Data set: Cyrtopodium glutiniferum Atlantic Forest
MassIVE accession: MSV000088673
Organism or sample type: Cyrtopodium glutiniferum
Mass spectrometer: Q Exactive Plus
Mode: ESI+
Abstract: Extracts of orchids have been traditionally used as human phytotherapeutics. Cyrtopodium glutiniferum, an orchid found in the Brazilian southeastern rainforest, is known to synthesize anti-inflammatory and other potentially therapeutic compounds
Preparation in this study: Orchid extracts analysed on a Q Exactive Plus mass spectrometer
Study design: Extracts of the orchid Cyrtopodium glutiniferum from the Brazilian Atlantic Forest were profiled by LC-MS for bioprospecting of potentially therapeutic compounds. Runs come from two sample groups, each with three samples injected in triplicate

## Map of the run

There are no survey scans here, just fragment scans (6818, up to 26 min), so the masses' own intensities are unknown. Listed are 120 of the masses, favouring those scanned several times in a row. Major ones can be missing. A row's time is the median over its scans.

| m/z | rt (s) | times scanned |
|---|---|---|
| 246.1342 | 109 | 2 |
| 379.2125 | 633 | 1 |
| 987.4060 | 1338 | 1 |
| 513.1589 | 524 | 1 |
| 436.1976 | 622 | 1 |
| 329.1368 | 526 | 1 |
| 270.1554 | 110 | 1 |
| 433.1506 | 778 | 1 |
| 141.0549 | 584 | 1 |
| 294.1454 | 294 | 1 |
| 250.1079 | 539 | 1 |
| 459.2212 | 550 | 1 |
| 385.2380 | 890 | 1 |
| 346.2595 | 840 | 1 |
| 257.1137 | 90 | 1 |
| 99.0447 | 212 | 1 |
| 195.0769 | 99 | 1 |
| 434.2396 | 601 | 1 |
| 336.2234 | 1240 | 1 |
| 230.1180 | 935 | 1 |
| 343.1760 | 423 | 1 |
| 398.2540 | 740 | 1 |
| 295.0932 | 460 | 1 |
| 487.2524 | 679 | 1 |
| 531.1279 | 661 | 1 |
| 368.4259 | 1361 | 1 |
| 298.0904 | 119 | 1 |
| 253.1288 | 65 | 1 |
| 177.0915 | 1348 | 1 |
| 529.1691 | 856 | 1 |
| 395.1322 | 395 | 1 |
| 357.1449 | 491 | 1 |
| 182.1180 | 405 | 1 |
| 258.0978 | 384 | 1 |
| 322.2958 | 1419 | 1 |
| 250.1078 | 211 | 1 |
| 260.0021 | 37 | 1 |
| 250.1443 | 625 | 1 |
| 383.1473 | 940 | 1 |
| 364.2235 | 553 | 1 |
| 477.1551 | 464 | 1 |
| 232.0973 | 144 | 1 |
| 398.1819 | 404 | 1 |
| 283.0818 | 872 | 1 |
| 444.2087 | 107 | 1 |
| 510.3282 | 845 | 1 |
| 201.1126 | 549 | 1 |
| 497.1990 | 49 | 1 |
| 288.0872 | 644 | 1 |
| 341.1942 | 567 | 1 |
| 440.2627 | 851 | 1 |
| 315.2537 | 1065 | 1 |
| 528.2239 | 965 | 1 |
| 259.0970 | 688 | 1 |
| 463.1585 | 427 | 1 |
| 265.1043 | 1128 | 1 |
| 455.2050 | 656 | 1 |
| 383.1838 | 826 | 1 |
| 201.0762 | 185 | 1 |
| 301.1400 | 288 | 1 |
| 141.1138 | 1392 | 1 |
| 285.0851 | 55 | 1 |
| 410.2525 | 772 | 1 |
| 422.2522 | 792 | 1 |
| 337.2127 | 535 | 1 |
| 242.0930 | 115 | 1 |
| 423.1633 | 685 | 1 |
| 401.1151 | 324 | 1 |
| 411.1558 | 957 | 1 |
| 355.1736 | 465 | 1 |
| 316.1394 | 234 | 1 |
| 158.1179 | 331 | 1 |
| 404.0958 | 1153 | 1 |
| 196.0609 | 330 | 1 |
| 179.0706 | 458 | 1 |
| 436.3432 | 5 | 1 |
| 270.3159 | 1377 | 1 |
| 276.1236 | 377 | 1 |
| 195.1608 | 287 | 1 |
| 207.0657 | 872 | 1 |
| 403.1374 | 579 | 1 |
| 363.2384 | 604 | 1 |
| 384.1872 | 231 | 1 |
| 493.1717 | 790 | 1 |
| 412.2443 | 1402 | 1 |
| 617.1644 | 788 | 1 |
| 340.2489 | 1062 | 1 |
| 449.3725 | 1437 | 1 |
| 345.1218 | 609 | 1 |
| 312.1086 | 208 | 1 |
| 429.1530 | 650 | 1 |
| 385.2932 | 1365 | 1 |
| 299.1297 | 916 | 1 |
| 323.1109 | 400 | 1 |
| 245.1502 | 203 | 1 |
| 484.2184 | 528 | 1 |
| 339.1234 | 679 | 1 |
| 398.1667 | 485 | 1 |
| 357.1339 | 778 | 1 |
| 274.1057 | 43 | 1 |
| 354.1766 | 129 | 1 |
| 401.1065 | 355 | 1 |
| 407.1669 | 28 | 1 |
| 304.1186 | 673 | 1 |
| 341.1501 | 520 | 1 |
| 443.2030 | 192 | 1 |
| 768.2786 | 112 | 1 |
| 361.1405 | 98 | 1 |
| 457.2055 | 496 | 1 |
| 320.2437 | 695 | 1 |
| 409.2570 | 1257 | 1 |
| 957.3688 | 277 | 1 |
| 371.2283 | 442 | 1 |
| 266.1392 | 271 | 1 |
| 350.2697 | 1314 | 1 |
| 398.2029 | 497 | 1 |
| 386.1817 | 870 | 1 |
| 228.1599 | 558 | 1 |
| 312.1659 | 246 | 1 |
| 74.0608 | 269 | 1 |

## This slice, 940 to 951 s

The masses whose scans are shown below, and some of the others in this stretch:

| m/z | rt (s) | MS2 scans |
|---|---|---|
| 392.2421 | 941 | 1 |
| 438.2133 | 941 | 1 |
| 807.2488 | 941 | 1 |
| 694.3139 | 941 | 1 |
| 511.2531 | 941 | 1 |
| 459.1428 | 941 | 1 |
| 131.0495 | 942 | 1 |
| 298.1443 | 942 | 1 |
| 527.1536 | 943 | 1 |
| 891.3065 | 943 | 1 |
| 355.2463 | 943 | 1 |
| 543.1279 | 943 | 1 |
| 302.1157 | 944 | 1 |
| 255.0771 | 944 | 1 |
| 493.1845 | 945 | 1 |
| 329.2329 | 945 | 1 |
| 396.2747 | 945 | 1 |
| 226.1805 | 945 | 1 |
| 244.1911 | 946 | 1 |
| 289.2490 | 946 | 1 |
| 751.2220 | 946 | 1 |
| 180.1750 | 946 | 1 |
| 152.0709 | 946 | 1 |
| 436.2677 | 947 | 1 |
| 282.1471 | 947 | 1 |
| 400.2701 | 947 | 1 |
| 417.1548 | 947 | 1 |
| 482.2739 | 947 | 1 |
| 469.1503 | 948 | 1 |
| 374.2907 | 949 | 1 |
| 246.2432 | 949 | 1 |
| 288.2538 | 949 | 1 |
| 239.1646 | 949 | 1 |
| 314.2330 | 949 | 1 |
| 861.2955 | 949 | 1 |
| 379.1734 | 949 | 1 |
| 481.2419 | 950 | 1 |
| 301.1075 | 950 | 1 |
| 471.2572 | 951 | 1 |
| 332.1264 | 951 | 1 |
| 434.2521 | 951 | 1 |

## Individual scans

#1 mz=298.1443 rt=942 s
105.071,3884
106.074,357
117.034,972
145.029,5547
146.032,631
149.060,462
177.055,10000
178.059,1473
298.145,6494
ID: Ion formula C18H20NO3+; adduct and structure open. Class: Cinnamic acids and derivatives.
Annotated peaks: 298.145 C18H20NO3+ (precursor) | 177.055 C10H9O3+ | 149.060 C9H9O2+ | 145.029 C9H5O2+ | 117.034 C8H5O+ | 105.071 C8H9+

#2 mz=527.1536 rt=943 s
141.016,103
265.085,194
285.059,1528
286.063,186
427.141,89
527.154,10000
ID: Ion C25H28NaO11+, likely [M+Na]+ of C25H28O11; structure open.
Annotated peaks: 527.154 C25H28NaO11+ (precursor) | 427.141 C23H23O8+ | 285.059 C10H14NaO8+ | 265.085 C15H14NaO3+ | 141.016 C4H6NaO4+

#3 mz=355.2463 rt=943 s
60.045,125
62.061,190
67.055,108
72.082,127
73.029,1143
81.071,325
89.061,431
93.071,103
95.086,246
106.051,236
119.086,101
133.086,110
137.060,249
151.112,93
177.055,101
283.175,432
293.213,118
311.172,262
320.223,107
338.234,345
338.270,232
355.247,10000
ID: Ion C18H36NaO5+, likely [M+Na]+ of C18H36O5; structure open. Class: Fatty Acyls. This ion alone may not settle the call.
Annotated peaks: 355.247 C18H36NaO5+ (precursor) | 151.112 C10H15O+ | 137.060 C8H9O2+ | 119.086 C9H11+ | 95.086 C7H11+ | 93.071 C7H9+ | 81.071 C6H9+ | 73.029 C3H5O2+ | 67.055 C5H7+

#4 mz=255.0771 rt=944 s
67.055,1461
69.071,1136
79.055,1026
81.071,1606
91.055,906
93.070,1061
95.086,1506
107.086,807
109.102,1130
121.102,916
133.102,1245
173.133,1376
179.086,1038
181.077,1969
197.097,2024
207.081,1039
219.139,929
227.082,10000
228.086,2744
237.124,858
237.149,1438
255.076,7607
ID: Ion C14H11N2O3+, likely [M+H]+ of C14H10N2O3; structure open.

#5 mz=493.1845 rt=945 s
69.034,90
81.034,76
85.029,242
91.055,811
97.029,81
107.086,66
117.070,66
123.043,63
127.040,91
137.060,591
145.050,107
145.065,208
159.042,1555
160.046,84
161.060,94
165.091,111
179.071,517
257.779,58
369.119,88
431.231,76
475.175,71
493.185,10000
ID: Tentative formulas, best first: C26H30NaO8+ 0.72. Top candidate: [M+Na]+ of C26H30O8. Under C26H30NaO8+: fragments: 475.175 C26H28NaO7+, 179.071 C10H11O3+, 165.091 C10H13O2+, 161.060 C10H9O2+, 159.042 C8H8NaO2+, 145.065 C10H9O+, 145.050 C6H9O4+, 137.060 C8H9O2+, 127.040 C6H7O3+, 123.043 C5H8NaO2+, 117.070 C9H9+, 107.086 C8H11+, 97.029 C5H5O2+, 91.055 C7H7+, 85.029 C4H5O2+, 81.034 C5H5O+, 69.034 C4H5O+.

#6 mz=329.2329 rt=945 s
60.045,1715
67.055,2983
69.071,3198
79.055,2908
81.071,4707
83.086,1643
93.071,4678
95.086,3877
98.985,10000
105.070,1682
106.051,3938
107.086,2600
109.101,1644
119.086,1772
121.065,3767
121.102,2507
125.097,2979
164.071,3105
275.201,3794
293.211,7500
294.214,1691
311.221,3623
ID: Ion formula C18H33O5+; adduct and structure open.
Annotated peaks: 275.201 C18H27O2+ | 125.097 C8H13O+ | 121.102 C9H13+ | 121.065 C8H9O+ | 119.086 C9H11+ | 109.101 C8H13+ | 107.086 C8H11+ | 105.070 C8H9+ | 95.086 C7H11+ | 93.071 C7H9+ | 83.086 C6H11+ | 81.071 C6H9+ | 79.055 C6H7+ | 69.071 C5H9+ | 67.055 C5H7+

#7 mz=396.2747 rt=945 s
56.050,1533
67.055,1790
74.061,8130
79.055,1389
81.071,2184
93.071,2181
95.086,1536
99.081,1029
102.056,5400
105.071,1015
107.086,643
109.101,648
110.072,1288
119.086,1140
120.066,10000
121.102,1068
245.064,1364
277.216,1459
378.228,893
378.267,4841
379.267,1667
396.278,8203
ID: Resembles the [M+H]+ spectrum of FA 18:3 amide of threonine (m/z 380.2795); the precursor differs by +O. Formula C22H37NO5, [M+H]+. Treat the relationship as a lead only.
Annotated peaks: 396.278 C22H38NO5+ (precursor) | 121.102 C9H13+ | 120.066 C4H10NO3+ | 119.086 C9H11+ | 109.101 C8H13+ | 107.086 C8H11+ | 105.071 C8H9+ | 102.056 C4H8NO2+ | 99.081 C6H11O+ | 95.086 C7H11+ | 93.071 C7H9+ | 81.071 C6H9+ | 79.055 C6H7+ | 74.061 C3H8NO+ | 67.055 C5H7+ | 56.050 C3H6N+

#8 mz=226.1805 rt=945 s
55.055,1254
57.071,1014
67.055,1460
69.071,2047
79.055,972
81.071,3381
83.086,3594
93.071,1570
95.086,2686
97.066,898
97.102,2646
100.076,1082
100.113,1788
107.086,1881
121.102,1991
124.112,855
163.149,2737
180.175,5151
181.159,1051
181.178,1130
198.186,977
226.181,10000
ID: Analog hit: FA 13:1;O2 | [M+H-H2O]+ | delta -0.9840 | +HN -O. That gives C13H24NO2+. Suggests O replaced by NH (such as acid to amide). The scaffold is a hypothesis.
Annotated peaks: 226.181 C13H24NO2+ (precursor) | 181.159 C12H21O+ | 180.175 C12H22N+ | 163.149 C12H19+ | 124.112 C8H14N+ | 121.102 C9H13+ | 107.086 C8H11+ | 100.076 C5H10NO+ | 97.102 C7H13+ | 97.066 C6H9O+ | 95.086 C7H11+ | 93.071 C7H9+ | 83.086 C6H11+ | 81.071 C6H9+ | 79.055 C6H7+ | 69.071 C5H9+ | 67.055 C5H7+ | 57.071 C4H9+ | 55.055 C4H7+

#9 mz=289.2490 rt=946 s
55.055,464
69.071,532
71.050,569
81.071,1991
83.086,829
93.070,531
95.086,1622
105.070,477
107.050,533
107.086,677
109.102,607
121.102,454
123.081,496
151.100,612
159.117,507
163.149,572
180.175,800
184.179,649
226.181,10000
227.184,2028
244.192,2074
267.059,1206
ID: Tentative composition C15H33N2O3+.
Annotated peaks: 244.192 C13H26NO3+ | 226.181 C13H24NO2+ | 163.149 C12H19+ | 123.081 C8H11O+ | 121.102 C9H13+ | 109.102 C8H13+ | 107.086 C8H11+ | 107.050 C7H7O+ | 105.070 C8H9+ | 95.086 C7H11+ | 93.070 C7H9+ | 83.086 C6H11+ | 81.071 C6H9+ | 71.050 C4H7O+ | 69.071 C5H9+ | 55.055 C4H7+

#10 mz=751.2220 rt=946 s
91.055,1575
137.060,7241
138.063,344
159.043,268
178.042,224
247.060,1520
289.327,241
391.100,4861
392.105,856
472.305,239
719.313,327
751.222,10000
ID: Ion C36H40NaO16+, likely [M+Na]+ of C36H40O16; structure open.
Annotated peaks: 751.222 C36H40NaO16+ (precursor) | 247.060 C11H12NaO5+ | 137.060 C8H9O2+ | 91.055 C7H7+

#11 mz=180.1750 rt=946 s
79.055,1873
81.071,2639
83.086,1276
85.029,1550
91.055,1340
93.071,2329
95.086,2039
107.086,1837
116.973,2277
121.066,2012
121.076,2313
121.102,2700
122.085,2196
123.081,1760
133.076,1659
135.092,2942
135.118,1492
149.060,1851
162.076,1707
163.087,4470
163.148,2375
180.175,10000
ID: Ion formula C12H22N+; adduct and structure open. May be an in-source fragment.

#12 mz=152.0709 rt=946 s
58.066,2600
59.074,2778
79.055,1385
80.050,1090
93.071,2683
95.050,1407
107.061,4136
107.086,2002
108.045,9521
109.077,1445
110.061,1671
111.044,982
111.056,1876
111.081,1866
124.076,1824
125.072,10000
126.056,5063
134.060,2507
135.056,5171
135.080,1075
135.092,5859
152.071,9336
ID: Ion formula C8H10NO2+; adduct and structure open.

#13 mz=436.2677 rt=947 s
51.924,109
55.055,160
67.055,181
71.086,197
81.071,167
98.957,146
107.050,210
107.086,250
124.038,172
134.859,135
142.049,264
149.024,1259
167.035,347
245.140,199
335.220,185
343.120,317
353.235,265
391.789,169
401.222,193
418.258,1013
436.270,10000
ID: Ion C22H39NNaO6+, likely [M+Na]+ of C22H39NO6; structure open.
Annotated peaks: 436.270 C22H39NNaO6+ (precursor) | 418.258 C22H37NNaO5+ | 353.235 C20H33O5+ | 245.140 C12H21O5+ | 167.035 C8H7O4+ | 149.024 C8H5O3+ | 142.049 C4H9NNaO3+ | 124.038 C4H7NNaO2+ | 107.086 C8H11+ | 107.050 C7H7O+ | 81.071 C6H9+ | 71.086 C5H11+ | 67.055 C5H7+ | 55.055 C4H7+

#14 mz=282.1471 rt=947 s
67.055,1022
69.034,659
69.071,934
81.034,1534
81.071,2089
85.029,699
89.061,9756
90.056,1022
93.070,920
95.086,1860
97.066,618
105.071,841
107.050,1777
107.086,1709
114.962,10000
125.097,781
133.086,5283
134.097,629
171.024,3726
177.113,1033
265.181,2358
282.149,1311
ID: Low-mass fragments fit 134.097 C9H12N+, 133.086 C6H13O3+, 125.097 C8H13O+, 107.086 C8H11+, 107.050 C7H7O+, 105.071 C8H9+, 95.086 C7H11+, 93.070 C7H9+, 90.056 C3H8NO2+, 89.061 C4H9O2+, 85.029 C4H5O2+, 81.071 C6H9+, 81.034 C5H5O+, 69.071 C5H9+, 69.034 C4H5O+, 67.055 C5H7+.

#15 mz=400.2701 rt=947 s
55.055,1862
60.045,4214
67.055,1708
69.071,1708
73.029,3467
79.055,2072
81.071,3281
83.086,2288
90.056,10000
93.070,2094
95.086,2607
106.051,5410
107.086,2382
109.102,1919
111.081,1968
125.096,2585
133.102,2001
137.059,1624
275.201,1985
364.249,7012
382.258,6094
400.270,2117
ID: Ion C21H38NO6+, likely [M+H]+ of C21H37NO6; structure open.
Annotated peaks: 400.270 C21H38NO6+ (precursor) | 133.102 C10H13+ | 125.096 C8H13O+ | 111.081 C7H11O+ | 109.102 C8H13+ | 107.086 C8H11+ | 106.051 C3H8NO3+ | 95.086 C7H11+ | 93.070 C7H9+ | 90.056 C3H8NO2+ | 83.086 C6H11+ | 81.071 C6H9+ | 79.055 C6H7+ | 73.029 C3H5O2+ | 69.071 C5H9+ | 67.055 C5H7+ | 60.045 C2H6NO+ | 55.055 C4H7+

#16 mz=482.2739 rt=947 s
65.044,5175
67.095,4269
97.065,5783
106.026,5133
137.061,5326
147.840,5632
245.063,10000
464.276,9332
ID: Tentative composition C23H41NNaO8+. This ion alone may not settle the call.

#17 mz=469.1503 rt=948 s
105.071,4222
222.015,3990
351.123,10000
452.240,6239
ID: Tentative composition C25H25O9+. A better scan would help confirm this.

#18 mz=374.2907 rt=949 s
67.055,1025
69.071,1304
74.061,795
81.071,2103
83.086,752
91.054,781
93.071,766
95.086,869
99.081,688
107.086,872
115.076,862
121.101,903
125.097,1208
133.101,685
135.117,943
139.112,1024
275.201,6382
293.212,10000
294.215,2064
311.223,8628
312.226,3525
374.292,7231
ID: Ion formula C20H40NO5+; adduct and structure open.
Annotated peaks: 374.292 C20H40NO5+ (precursor) | 311.223 C18H31O4+ | 293.212 C18H29O3+ | 275.201 C18H27O2+ | 139.112 C9H15O+ | 135.117 C10H15+ | 125.097 C8H13O+ | 121.101 C9H13+ | 115.076 C6H11O2+ | 107.086 C8H11+ | 99.081 C6H11O+ | 95.086 C7H11+ | 93.071 C7H9+ | 91.054 C7H7+ | 83.086 C6H11+ | 81.071 C6H9+ | 69.071 C5H9+ | 67.055 C5H7+

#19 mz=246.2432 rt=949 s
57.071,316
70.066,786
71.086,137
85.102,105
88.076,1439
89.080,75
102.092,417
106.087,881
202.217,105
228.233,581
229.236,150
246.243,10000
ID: Ion formula C14H32NO2+; adduct and structure open.
Annotated peaks: 246.243 C14H32NO2+ (precursor) | 228.233 C14H30NO+ | 202.217 C12H28NO+ | 85.102 C6H13+ | 71.086 C5H11+ | 57.071 C4H9+

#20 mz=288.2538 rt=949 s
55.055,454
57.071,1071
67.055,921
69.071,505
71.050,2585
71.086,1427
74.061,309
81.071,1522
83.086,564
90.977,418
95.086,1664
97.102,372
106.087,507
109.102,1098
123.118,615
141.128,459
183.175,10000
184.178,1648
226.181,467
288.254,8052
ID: Ion formula C16H34NO3+; adduct and structure open.
Annotated peaks: 288.254 C16H34NO3+ (precursor) | 226.181 C13H24NO2+ | 183.175 C12H23O+ | 141.128 C9H17O+ | 123.118 C9H15+ | 109.102 C8H13+ | 106.087 C4H12NO2+ | 95.086 C7H11+ | 83.086 C6H11+ | 81.071 C6H9+ | 71.086 C5H11+ | 71.050 C4H7O+ | 69.071 C5H9+ | 67.055 C5H7+ | 57.071 C4H9+ | 55.055 C4H7+

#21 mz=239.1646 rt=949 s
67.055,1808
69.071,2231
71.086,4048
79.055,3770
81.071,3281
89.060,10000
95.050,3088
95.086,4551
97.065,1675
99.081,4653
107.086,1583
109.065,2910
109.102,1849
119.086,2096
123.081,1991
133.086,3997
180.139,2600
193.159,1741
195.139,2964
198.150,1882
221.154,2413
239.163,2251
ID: Likely the lipid FA 14:3;O (C14H22O3, [M+H]+).
Annotated peaks: 239.163 C14H23O3+ (precursor) | 221.154 C14H21O2+ | 195.139 C12H19O2+ | 193.159 C13H21O+ | 123.081 C8H11O+ | 119.086 C9H11+ | 109.102 C8H13+ | 109.065 C7H9O+ | 107.086 C8H11+ | 99.081 C6H11O+ | 97.065 C6H9O+ | 95.086 C7H11+ | 95.050 C6H7O+ | 81.071 C6H9+ | 79.055 C6H7+ | 71.086 C5H11+ | 69.071 C5H9+ | 67.055 C5H7+

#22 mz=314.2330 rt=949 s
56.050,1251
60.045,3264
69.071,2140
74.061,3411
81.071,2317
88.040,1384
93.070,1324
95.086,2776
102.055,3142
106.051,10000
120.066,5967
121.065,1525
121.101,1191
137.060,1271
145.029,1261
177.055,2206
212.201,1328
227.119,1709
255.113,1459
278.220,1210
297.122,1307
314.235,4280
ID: Ion formula C17H32NO4+; adduct and structure open.
Annotated peaks: 314.235 C17H32NO4+ (precursor) | 212.201 C13H26NO+ | 137.060 C8H9O2+ | 121.101 C9H13+ | 121.065 C8H9O+ | 120.066 C4H10NO3+ | 106.051 C3H8NO3+ | 102.055 C4H8NO2+ | 95.086 C7H11+ | 93.070 C7H9+ | 88.040 C3H6NO2+ | 81.071 C6H9+ | 74.061 C3H8NO+ | 69.071 C5H9+ | 60.045 C2H6NO+ | 56.050 C3H6N+

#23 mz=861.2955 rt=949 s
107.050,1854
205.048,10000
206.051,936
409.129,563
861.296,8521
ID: Tentative composition C43H50NaO17+.
Structure candidates for C43H50O17 [M+Na]+, most likely first: COc1cc(C(O)C(CO)Oc2c(OC)cc(C(O)C(CO)Oc3c(OC)cc(C4Oc5c(OC)cc(C=CC=O)cc5C4CO)cc3OC)cc2OC)cc(OC)c1O (in silico), p=13% | not listed, p=87%
Annotated peaks: 861.296 C43H50NaO17+ (precursor) | 409.129 C21H22NaO7+ | 205.048 C9H10NaO4+ | 107.050 C7H7O+

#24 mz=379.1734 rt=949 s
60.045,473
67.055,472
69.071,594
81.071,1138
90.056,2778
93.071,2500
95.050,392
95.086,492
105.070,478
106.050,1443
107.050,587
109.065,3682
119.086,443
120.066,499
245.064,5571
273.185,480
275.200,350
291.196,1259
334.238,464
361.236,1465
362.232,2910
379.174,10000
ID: Ion C18H28NaO7+, likely [M+Na]+ of C18H28O7; structure open.
Annotated peaks: 379.174 C18H28NaO7+ (precursor) | 273.185 C16H26NaO2+ | 245.064 C8H14NaO7+ | 119.086 C9H11+ | 109.065 C7H9O+ | 107.050 C7H7O+ | 105.070 C8H9+ | 95.086 C7H11+ | 95.050 C6H7O+ | 93.071 C7H9+ | 81.071 C6H9+ | 69.071 C5H9+ | 67.055 C5H7+

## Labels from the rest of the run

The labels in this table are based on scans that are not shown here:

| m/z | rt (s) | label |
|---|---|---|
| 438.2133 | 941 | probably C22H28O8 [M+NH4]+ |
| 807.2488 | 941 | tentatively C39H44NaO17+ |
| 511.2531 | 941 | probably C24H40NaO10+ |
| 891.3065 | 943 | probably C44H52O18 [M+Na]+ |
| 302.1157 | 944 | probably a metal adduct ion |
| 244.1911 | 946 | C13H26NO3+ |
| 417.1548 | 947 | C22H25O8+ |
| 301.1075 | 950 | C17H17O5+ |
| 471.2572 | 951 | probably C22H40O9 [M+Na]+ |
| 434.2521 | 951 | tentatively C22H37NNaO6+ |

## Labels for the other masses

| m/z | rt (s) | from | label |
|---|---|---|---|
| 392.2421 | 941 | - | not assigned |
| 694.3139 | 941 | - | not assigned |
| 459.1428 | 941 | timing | probably [M+K]+ of the molecule that gives 438.2133 (C22H28O8) |
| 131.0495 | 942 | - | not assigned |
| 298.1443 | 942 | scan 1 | C18H20NO3+ |
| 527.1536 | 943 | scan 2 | probably C25H28O11 [M+Na]+ |
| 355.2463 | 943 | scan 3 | probably C18H36O5 [M+Na]+ |
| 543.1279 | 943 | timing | probably [M+K]+ of the molecule that gives 527.1536 (C25H28O11) |
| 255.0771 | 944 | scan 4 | probably C14H10N2O3 [M+H]+ |
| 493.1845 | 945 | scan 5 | not assigned |
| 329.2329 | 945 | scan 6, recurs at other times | C18H33O5+ (perhaps background, or a peak's tail) |
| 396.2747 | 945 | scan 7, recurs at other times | probably C22H37NO5 [M+H]+ (perhaps background, or a peak's tail) |
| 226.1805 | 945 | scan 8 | C13H24NO2+ |
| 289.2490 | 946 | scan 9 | tentatively C15H33N2O3+ |
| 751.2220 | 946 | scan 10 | probably C36H40O16 [M+Na]+ |
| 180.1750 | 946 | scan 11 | probably C12H22N+ |
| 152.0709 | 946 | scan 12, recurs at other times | probably C8H10NO2+ (perhaps background, or a peak's tail) |
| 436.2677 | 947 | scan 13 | probably C22H39NO6 [M+Na]+ |
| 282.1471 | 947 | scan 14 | not assigned |
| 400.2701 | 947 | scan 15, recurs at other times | probably C21H37NO6 [M+H]+ (perhaps background, or a peak's tail) |
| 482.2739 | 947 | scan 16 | tentatively C23H41NNaO8+ |
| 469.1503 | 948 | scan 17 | tentatively C25H25O9+ |
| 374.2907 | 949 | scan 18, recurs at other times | C20H40NO5+ (perhaps background, or a peak's tail) |
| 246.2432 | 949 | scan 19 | C14H32NO2+ |
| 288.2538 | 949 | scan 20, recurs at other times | C16H34NO3+ (perhaps background, or a peak's tail) |
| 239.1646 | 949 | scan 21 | likely FA 14:3;O, C14H22O3 [M+H]+ |
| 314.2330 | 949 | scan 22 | C17H32NO4+ |
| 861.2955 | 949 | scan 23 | tentatively C43H50NaO17+ |
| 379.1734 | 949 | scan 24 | probably C18H28O7 [M+Na]+ |
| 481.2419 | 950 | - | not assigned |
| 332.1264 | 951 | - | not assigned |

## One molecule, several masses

- At 941 s, 2 masses probably come from one molecule, C22H28O8: 438.2133 [M+NH4]+ and 459.1428 [M+K]+.
- At 943 s, 2 masses probably come from one molecule, C25H28O11: 527.1536 [M+Na]+ and 543.1279 [M+K]+.